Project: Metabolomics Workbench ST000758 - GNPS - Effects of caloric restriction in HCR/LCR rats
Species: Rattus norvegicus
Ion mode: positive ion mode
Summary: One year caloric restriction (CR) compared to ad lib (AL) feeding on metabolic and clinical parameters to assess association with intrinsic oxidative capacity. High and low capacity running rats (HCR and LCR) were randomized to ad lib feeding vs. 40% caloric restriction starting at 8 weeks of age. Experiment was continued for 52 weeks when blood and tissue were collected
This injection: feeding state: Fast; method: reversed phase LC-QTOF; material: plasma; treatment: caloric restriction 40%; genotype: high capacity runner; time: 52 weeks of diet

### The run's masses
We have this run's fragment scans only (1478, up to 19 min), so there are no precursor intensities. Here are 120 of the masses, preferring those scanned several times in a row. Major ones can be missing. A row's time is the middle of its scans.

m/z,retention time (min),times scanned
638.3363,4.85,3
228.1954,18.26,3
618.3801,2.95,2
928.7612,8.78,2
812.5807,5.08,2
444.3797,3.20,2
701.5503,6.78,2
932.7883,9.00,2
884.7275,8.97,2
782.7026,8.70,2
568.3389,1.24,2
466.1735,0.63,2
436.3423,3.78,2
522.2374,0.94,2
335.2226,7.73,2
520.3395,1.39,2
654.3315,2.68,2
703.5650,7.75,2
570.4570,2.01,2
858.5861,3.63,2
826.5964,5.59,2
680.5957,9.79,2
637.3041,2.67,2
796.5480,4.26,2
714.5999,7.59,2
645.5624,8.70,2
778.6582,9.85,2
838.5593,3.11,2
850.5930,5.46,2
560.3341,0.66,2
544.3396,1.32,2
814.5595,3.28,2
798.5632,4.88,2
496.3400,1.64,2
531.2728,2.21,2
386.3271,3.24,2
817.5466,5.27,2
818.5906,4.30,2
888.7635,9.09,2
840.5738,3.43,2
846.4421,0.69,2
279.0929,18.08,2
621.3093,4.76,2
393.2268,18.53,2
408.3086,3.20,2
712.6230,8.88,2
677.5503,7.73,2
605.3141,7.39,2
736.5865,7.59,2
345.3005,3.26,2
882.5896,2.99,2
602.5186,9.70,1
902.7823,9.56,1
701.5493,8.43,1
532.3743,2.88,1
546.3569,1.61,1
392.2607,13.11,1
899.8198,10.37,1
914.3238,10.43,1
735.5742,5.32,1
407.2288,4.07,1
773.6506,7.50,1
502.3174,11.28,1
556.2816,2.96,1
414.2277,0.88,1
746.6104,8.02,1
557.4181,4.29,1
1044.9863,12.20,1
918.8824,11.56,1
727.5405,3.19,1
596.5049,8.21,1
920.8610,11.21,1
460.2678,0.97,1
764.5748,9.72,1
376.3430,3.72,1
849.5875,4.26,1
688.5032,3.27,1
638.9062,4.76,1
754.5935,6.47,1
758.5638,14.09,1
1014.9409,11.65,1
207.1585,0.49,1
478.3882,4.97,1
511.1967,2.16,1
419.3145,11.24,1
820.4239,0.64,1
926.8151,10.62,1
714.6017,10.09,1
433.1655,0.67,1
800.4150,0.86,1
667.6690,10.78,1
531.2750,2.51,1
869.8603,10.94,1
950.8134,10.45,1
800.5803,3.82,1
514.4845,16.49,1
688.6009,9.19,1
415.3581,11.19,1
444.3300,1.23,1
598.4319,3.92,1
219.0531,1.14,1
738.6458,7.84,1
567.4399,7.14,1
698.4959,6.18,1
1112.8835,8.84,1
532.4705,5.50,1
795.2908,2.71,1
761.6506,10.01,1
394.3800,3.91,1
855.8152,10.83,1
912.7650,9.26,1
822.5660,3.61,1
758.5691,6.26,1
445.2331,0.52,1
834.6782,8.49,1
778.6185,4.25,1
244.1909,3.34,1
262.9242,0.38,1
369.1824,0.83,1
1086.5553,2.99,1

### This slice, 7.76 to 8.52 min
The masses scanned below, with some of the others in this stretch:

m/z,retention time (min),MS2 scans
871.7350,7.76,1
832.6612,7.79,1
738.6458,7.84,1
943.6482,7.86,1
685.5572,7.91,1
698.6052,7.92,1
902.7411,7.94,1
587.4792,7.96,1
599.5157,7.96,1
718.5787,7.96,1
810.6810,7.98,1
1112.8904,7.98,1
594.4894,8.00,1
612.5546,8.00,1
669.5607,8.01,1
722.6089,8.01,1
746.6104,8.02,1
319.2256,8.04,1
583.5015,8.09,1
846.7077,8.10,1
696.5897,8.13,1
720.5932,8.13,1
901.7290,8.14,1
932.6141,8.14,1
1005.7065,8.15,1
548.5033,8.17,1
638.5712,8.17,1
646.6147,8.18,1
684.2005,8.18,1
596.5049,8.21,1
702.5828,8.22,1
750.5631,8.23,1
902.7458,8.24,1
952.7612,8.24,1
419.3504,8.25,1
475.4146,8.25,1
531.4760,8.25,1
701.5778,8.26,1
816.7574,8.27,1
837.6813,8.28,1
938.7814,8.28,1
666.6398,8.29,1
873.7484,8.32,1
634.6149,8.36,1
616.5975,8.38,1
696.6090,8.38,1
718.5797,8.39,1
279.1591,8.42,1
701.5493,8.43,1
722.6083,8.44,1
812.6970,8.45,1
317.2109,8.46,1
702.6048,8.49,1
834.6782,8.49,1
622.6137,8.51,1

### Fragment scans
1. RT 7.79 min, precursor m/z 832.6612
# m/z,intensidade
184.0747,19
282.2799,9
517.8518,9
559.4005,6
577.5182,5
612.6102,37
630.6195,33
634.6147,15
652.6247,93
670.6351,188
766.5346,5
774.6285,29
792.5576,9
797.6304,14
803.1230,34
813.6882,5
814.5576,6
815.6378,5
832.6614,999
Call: Likely the lipid HexCer 42:2;O2 (C48H91NO8, [M+Na]+). Another ion of the same compound would help confirm this.
Fragment ions: 282.2799 C18H36NO+ | 652.6247 C41H82NO4+ | 670.6351 C41H84NO5+ | 832.6614 precursor

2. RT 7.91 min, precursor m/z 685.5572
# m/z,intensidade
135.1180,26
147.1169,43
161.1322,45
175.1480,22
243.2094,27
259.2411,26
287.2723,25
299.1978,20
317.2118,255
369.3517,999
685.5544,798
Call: Best ion formula, uncertain: C47H73O3+.
Structure candidates, most likely first: CCCCCC(O)C=CC1C(=O)C=CC1CC=CCCCC(=O)OC1CCC2(C)C(=CCC3C2CCC2(C)C(C(C)CCCC(C)C)CCC32)C1 as [M+H-H2O]+, p=12% | CCCCCC=CC=C1C(=O)C=CC1CC=CCCCC(=O)OC1CCC2(C)C(=CCC3C2CCC2(C)C(C(C)CCCC(C)C)CCC32)C1 as [M+H]+ (in silico), p=5% | CCCCCC(O)C=CC1C(O)CC(=O)C1CC=CCCCC(=O)OC1CCC2(C)C(=CCC3C2CCC2(C)C(C(C)CCCC(C)C)CCC32)C1 as [M+H-2H2O]+, p=5% | not listed, p=78%
Fragment ions: 147.1169 C11H15+ | 161.1322 C12H17+ | 317.2118 C20H29O3+ | 369.3517 C27H45+ | 685.5544 precursor

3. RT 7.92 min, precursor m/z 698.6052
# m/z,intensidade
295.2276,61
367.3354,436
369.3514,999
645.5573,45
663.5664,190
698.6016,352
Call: C45H80NO4+; most likely C45H76O4 as [M+NH4]+. No structure assigned.
Fragment ions: 295.2276 C18H31O3+ | 367.3354 C27H43+ | 369.3514 C27H45+ | 698.6016 precursor

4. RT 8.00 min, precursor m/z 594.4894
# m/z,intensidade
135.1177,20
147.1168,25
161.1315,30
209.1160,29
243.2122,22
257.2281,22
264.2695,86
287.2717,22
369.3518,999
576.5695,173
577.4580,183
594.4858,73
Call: C39H64NO3+; most likely C39H60O3 as [M+NH4]+. No structure assigned. Class: Steroids and steroid derivatives.
Structure candidates for C39H60O3 [M+NH4]+, most likely first: CC(C)CCCC(C)C1CCC2C3CC=C4CC(OC(=O)CCCCCOc5ccccc5)CCC4(C)C3CCC12C, p=21% | CCCCCOc1ccc(C(=O)OC2CCC3(C)C(=CCC4C3CCC3(C)C(C(C)CCCC(C)C)CCC43)C2)cc1, p=19% | CCCCCCCCC1CCC2C3CC=C4CC(OC(=O)Oc5ccc(CCCCC)cc5)CCC4(C)C3CCC12C, p=14% | not listed, p=46%
Fragment ions: 264.2695 C18H34N+ | 369.3518 C27H45+ | 594.4858 precursor

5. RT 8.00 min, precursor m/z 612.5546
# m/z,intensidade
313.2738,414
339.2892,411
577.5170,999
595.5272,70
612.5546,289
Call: Lipid: DG 16:0_18:1 (C37H70O5, [M+NH4]+). Double-bond positions are not determined.
Fragment ions: 313.2738 C19H37O3+ | 339.2892 C21H39O3+ | 577.5170 C37H69O4+ | 595.5272 C37H71O5+ | 612.5546 precursor

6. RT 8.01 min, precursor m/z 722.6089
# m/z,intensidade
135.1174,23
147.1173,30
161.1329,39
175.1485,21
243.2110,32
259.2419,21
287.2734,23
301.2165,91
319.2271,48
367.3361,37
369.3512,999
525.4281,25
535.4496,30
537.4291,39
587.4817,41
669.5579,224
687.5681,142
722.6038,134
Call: [M+NH4]+ of CE 20:4;O2, C47H76O4.
Fragment ions: 301.2165 C20H29O2+ | 319.2271 C20H31O3+ | 369.3512 C27H45+ | 669.5579 C47H73O2+ | 687.5681 C47H75O3+ | 722.6038 precursor

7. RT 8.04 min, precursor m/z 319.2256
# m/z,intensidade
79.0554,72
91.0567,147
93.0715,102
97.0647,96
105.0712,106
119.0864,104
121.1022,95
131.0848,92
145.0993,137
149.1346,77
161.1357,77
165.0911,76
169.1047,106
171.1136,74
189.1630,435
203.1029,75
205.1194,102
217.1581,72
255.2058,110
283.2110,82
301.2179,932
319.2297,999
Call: Composition C20H31O3+; not identified further.
Fragment ions: 79.0554 C6H7+ | 97.0647 C6H9O+ | 105.0712 C8H9+ | 119.0864 C9H11+ | 121.1022 C9H13+ | 131.0848 C10H11+ | 165.0911 C10H13O2+ | 189.1630 C14H21+ | 217.1581 C15H21O+ | 301.2179 C20H29O2+ | 319.2297 precursor

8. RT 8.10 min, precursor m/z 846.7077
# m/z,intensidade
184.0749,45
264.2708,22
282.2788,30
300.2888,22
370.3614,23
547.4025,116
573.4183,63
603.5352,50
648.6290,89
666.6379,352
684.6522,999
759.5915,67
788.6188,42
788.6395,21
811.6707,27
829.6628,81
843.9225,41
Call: C48H96NO10+; most likely C48H95NO10 as [M+H]+. No structure assigned.
Fragment ions: 184.0749 C12H10NO+ | 648.6290 C42H82NO3+ | 666.6379 C42H84NO4+ | 684.6522 C42H86NO5+

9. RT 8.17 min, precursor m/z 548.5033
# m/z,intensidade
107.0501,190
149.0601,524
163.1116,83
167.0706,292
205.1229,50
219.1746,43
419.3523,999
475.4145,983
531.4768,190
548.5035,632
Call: Composition C35H66NO3+; not identified further. Class: Fatty Acyls.
Fragment ions: 107.0501 C7H7O+ | 149.0601 C9H9O2+ | 163.1116 C11H15O+ | 167.0706 C9H11O3+ | 205.1229 C13H17O2+ | 219.1746 C15H23O+ | 419.3523 C27H47O3+ | 475.4145 C31H55O3+ | 531.4768 C35H63O3+ | 548.5035 precursor

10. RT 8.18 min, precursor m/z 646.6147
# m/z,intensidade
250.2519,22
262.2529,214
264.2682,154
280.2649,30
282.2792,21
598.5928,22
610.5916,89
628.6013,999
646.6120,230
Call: C42H80NO3+; most likely C42H79NO3 as [M+H]+. No structure assigned.
Fragment ions: 262.2529 C18H32N+ | 264.2682 C18H34N+ | 610.5916 C42H76NO+ | 628.6013 C42H78NO2+ | 646.6120 precursor

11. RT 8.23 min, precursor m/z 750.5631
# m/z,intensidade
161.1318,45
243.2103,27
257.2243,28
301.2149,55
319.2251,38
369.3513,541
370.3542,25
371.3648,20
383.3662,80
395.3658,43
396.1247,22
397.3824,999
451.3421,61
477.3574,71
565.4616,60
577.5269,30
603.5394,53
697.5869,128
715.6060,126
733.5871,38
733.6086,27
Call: Candidate ion formulas, none certain: C42H76N3O8+, score 0.22. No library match.

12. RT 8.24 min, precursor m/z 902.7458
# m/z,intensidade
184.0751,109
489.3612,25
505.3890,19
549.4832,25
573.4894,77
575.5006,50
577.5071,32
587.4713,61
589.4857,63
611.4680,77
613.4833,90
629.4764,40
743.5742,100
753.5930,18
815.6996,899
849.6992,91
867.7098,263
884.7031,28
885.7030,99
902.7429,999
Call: Best ion formula, uncertain: C55H100NO8+.
Fragment ions: 184.0751 C12H10NO+ | 573.4894 C37H65O4+ | 587.4713 C37H63O5+ | 589.4857 C37H65O5+ | 613.4833 C39H65O5+ | 629.4764 C39H65O6+ | 743.5742 C45H77NO7+• | 815.6996 C51H93NO6+• | 849.6992 C55H93O6+ | 867.7098 C55H95O7+ | 902.7429 precursor

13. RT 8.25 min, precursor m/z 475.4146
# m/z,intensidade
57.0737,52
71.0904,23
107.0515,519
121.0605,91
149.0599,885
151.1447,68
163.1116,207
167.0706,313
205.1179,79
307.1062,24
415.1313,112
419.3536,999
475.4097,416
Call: [M+H]+ of C31H54O3; a weak lead is octadecyl 3-(3-tert-butyl-4-hydroxyphenyl)propanoate, CCCCCCCCCCCCCCCCCCOC(=O)CCc1ccc(O)c(C(C)(C)C)c1 or something close to it. Class: Fatty Acyls.
Fragment ions: 149.0599 C9H9O2+ | 163.1116 C11H15O+ | 167.0706 C9H11O3+ | 419.3536 C27H47O3+

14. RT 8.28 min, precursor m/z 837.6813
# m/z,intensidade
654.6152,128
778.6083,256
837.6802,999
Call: [M+Na]+ of SM 42:1;O2, C47H95N2O6P.
Fragment ions: 778.6083 C44H86NNaO6P+ | 837.6802 precursor

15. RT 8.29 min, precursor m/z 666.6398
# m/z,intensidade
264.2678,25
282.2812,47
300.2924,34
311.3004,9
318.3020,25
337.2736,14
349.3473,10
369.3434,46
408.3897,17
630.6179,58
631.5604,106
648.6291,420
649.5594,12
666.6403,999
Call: Likely the lipid Cer 42:1;O3 (C42H83NO4, [M+H]+). A better scan would help confirm this.
Fragment ions: 264.2678 C18H34N+ | 282.2812 C18H36NO+ | 300.2924 C18H38NO2+ | 318.3020 C18H40NO3+ | 630.6179 C42H80NO2+ | 648.6291 C42H82NO3+ | 666.6403 precursor

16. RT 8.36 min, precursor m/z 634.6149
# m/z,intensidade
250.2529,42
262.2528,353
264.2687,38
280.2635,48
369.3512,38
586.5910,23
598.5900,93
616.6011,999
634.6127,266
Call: C41H80NO3+; most likely C41H79NO3 as [M+H]+. No structure assigned.
Fragment ions: 250.2529 C17H32N+ | 262.2528 C18H32N+ | 280.2635 C18H34NO+ | 598.5900 C41H76NO+ | 616.6011 C41H78NO2+ | 634.6127 precursor

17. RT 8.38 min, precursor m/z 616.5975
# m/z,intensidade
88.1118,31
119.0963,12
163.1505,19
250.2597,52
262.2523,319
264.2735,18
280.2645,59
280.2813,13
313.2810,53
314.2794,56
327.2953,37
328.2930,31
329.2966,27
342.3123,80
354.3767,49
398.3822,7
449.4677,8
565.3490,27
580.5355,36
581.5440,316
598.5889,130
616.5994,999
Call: Best ion formula, uncertain: C41H78NO2+. A better scan would help confirm this.

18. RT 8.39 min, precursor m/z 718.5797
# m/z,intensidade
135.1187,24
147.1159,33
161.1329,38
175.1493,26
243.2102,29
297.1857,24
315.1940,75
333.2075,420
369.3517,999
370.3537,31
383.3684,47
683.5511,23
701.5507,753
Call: C47H76NO4+; most likely C47H72O4 as [M+NH4]+. No structure assigned.
Structure candidates for C47H72O4 [M+NH4]+, most likely first: CCCCC1CCC(c2ccc(OC(=O)CCC(=O)OC3CCC4(C)C(=CCC5C4CCC4(C)C(C(C)CCCC(C)C)CCC54)C3)cc2)CC1, p=15% | CC(C)CCCC(C)C1CCC2C3CC=C4CC(OC(=O)CCCC=CCC5C=CC(=O)C5=CC=CCCCCCO)CCC4(C)C3CCC12C (in silico), p=5% | not listed, p=80%
Fragment ions: 315.1940 C20H27O3+ | 333.2075 C20H29O4+ | 369.3517 C27H45+ | 383.3684 C28H47+ | 701.5507 C47H73O4+

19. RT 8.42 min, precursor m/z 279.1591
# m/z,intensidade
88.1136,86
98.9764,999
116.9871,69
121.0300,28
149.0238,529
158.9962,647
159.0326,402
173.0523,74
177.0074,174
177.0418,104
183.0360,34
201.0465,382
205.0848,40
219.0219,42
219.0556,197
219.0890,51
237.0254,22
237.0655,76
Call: Reads as calcium adduct ion (CaC10H27N2O4+).

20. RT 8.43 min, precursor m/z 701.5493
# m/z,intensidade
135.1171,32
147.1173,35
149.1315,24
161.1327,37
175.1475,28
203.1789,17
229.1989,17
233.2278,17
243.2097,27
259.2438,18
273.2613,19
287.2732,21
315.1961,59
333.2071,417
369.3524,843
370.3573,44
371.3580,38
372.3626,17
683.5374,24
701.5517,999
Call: Appears at about the same time as scan 18, and the two masses fit one molecule, C47H72O4, as [M+NH4]+ there and [M+H]+ here. The ion is then C47H73O4+.
Fragment ions: 147.1173 C11H15+ | 161.1327 C12H17+ | 315.1961 C20H27O3+ | 333.2071 C20H29O4+ | 369.3524 C27H45+ | 701.5517 precursor

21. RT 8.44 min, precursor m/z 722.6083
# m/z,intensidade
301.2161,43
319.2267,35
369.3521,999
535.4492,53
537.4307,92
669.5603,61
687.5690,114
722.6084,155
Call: [M+NH4]+ of CE 20:4;O2, C47H76O4.
Fragment ions: 301.2161 C20H29O2+ | 369.3521 C27H45+ | 535.4492 C37H59O2+ | 537.4307 C36H57O3+ | 669.5603 C47H73O2+ | 687.5690 C47H75O3+ | 722.6084 precursor

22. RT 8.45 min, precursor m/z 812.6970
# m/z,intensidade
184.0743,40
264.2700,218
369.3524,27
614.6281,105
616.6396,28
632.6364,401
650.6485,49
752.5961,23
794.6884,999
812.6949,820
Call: C48H94NO8+; most likely C48H93NO8 as [M+H]+. No structure assigned.
Fragment ions: 264.2700 C18H34N+ | 614.6281 C42H80NO+ | 632.6364 C42H82NO2+ | 650.6485 C42H84NO3+ | 794.6884 C48H92NO7+ | 812.6949 precursor

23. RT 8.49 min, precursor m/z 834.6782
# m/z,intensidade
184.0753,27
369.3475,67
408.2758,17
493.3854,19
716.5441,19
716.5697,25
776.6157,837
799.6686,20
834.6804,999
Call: Comes out with scan 22, and together they fit one molecule, C48H93NO8, as [M+H]+ there and [M+Na]+ here. [M+Na]+ of HexCer 42:1;O2, C48H93NO8. Another ion of the same compound would help confirm this.

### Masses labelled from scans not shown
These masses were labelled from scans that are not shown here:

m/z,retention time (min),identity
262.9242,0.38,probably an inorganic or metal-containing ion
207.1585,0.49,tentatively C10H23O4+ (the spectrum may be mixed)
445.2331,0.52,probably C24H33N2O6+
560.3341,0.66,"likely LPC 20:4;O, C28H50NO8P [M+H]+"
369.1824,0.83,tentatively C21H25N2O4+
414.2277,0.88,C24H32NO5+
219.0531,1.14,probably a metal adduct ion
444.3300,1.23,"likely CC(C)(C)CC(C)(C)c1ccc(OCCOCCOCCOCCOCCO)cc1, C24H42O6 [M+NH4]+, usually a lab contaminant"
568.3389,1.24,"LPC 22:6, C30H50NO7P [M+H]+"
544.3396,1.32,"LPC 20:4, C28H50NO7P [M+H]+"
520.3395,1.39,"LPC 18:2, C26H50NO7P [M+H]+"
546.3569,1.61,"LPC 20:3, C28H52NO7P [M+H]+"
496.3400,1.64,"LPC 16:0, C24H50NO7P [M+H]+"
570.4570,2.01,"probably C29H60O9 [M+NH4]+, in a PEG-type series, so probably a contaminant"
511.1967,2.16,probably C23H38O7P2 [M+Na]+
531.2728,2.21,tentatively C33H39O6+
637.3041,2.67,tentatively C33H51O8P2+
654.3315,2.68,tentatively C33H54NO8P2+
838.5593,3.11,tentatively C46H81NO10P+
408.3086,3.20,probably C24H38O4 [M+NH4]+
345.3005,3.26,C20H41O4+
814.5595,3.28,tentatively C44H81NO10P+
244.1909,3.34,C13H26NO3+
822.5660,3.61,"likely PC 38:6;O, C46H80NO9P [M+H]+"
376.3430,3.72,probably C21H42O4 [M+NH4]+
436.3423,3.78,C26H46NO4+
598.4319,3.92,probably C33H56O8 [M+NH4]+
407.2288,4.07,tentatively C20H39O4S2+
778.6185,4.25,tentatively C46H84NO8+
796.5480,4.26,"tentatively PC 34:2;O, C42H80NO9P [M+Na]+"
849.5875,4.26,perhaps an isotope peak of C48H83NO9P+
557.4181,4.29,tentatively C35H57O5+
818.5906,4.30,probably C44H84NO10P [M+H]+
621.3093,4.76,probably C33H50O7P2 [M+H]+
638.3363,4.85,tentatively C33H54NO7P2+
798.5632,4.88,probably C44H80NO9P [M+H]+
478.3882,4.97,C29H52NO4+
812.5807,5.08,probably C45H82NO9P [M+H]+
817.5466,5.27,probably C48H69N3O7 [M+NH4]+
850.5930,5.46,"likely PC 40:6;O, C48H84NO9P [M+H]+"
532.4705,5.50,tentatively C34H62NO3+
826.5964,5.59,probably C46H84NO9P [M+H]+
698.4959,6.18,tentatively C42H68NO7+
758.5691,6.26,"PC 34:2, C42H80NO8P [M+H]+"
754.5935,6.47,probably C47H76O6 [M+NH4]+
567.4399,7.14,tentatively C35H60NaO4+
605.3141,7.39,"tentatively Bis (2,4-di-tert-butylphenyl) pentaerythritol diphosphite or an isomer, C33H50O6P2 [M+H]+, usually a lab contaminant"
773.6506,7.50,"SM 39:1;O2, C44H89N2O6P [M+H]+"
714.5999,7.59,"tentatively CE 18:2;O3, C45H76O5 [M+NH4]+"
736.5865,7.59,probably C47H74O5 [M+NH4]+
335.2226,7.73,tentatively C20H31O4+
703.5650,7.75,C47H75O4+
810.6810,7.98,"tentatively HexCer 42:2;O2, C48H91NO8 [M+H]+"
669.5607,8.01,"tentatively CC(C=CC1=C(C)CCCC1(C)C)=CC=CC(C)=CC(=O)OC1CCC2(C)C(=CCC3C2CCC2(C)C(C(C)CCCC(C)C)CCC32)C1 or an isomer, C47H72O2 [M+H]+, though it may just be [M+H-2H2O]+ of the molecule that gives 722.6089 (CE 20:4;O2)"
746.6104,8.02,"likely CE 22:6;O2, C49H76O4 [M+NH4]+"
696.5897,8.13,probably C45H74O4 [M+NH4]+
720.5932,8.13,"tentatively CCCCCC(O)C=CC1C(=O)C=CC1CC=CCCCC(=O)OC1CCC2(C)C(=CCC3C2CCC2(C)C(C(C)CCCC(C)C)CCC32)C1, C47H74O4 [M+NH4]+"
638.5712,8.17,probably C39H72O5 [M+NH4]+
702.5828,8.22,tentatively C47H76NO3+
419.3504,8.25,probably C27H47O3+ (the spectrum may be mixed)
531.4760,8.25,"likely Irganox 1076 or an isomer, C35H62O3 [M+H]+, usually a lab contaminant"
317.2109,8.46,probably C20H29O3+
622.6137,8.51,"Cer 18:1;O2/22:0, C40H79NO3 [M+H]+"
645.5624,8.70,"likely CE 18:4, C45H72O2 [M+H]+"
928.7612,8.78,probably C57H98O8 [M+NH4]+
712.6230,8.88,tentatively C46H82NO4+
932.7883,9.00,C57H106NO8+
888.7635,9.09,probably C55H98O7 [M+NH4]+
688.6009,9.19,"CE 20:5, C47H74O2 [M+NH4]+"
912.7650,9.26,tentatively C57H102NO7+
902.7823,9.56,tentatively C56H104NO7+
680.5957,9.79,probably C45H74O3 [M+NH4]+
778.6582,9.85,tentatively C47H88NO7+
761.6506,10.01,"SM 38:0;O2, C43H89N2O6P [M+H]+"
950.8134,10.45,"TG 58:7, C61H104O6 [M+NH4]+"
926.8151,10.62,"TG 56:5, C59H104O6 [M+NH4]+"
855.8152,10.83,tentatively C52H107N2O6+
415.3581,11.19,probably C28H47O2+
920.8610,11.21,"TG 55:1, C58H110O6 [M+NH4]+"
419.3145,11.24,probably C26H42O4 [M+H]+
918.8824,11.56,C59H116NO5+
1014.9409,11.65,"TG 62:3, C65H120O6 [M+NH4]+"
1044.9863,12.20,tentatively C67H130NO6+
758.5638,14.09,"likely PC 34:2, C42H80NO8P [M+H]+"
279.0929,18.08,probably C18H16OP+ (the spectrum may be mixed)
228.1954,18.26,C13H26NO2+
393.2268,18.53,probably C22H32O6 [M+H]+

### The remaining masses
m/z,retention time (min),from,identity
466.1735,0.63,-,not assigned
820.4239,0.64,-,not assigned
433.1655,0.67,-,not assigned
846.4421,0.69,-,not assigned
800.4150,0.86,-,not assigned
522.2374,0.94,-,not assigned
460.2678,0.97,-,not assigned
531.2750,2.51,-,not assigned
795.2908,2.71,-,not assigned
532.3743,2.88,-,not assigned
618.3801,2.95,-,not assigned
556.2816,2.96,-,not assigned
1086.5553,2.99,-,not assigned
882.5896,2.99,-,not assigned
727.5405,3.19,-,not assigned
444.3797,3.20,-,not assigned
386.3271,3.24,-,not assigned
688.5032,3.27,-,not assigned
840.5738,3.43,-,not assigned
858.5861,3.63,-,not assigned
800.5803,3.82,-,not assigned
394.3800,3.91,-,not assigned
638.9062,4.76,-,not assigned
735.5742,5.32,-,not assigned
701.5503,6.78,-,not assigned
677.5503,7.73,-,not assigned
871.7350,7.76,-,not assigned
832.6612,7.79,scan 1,"likely HexCer 42:2;O2, C48H91NO8 [M+Na]+"
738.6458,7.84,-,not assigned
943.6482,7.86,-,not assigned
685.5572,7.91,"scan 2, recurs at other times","tentatively C47H73O3+ (perhaps background, or a peak's tail)"
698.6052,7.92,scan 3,probably C45H76O4 [M+NH4]+
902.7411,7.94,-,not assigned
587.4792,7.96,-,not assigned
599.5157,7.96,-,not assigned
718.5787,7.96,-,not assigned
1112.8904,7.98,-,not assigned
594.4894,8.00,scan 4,probably C39H60O3 [M+NH4]+
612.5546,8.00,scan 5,"DG 16:0_18:1, C37H70O5 [M+NH4]+"
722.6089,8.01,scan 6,"CE 20:4;O2, C47H76O4 [M+NH4]+"
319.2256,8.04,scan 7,C20H31O3+
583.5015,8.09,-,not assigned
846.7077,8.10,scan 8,probably C48H95NO10 [M+H]+
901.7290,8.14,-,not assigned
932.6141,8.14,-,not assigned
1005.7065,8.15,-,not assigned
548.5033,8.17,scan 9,C35H66NO3+
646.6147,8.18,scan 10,probably C42H79NO3 [M+H]+
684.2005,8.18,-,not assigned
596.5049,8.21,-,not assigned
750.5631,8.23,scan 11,not assigned
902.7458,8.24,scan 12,tentatively C55H100NO8+
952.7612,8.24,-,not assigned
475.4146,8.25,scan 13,"tentatively octadecyl 3-(3-tert-butyl-4-hydroxyphenyl)propanoate or an isomer, C31H54O3 [M+H]+, usually a lab contaminant"
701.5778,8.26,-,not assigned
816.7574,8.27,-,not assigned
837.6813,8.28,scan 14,"SM 42:1;O2, C47H95N2O6P [M+Na]+"
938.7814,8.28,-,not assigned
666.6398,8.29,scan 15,"likely Cer 42:1;O3, C42H83NO4 [M+H]+"
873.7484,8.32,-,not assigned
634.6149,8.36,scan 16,probably C41H79NO3 [M+H]+
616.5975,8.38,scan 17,tentatively C41H78NO2+
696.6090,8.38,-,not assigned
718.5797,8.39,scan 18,probably C47H72O4 [M+NH4]+
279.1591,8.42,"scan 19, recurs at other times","probably a calcium adduct ion (perhaps background, or a peak's tail)"
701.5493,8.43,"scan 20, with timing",probably [M+H]+ of the molecule that gives 718.5797 (C47H72O4)
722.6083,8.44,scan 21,"CE 20:4;O2, C47H76O4 [M+NH4]+"
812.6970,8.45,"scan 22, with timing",probably [M+H]+ of the molecule that gives 834.6782 (likely HexCer 42:1;O2)
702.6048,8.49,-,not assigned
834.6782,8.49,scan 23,"likely HexCer 42:1;O2, C48H93NO8 [M+Na]+"
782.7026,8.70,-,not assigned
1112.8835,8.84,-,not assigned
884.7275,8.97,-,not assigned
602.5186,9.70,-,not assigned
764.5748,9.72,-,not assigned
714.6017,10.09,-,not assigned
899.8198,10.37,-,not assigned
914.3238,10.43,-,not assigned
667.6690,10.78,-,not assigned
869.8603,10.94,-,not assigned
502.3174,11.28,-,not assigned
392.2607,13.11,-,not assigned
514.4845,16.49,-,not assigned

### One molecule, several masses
- At 8.39 min, 2 masses probably come from one molecule, C47H72O4: 718.5797 [M+NH4]+ and 701.5493 [M+H]+.
- At 8.49 min, 2 masses probably come from one molecule, likely HexCer 42:1;O2 (C48H93NO8): 834.6782 [M+Na]+ and 812.6970 [M+H]+.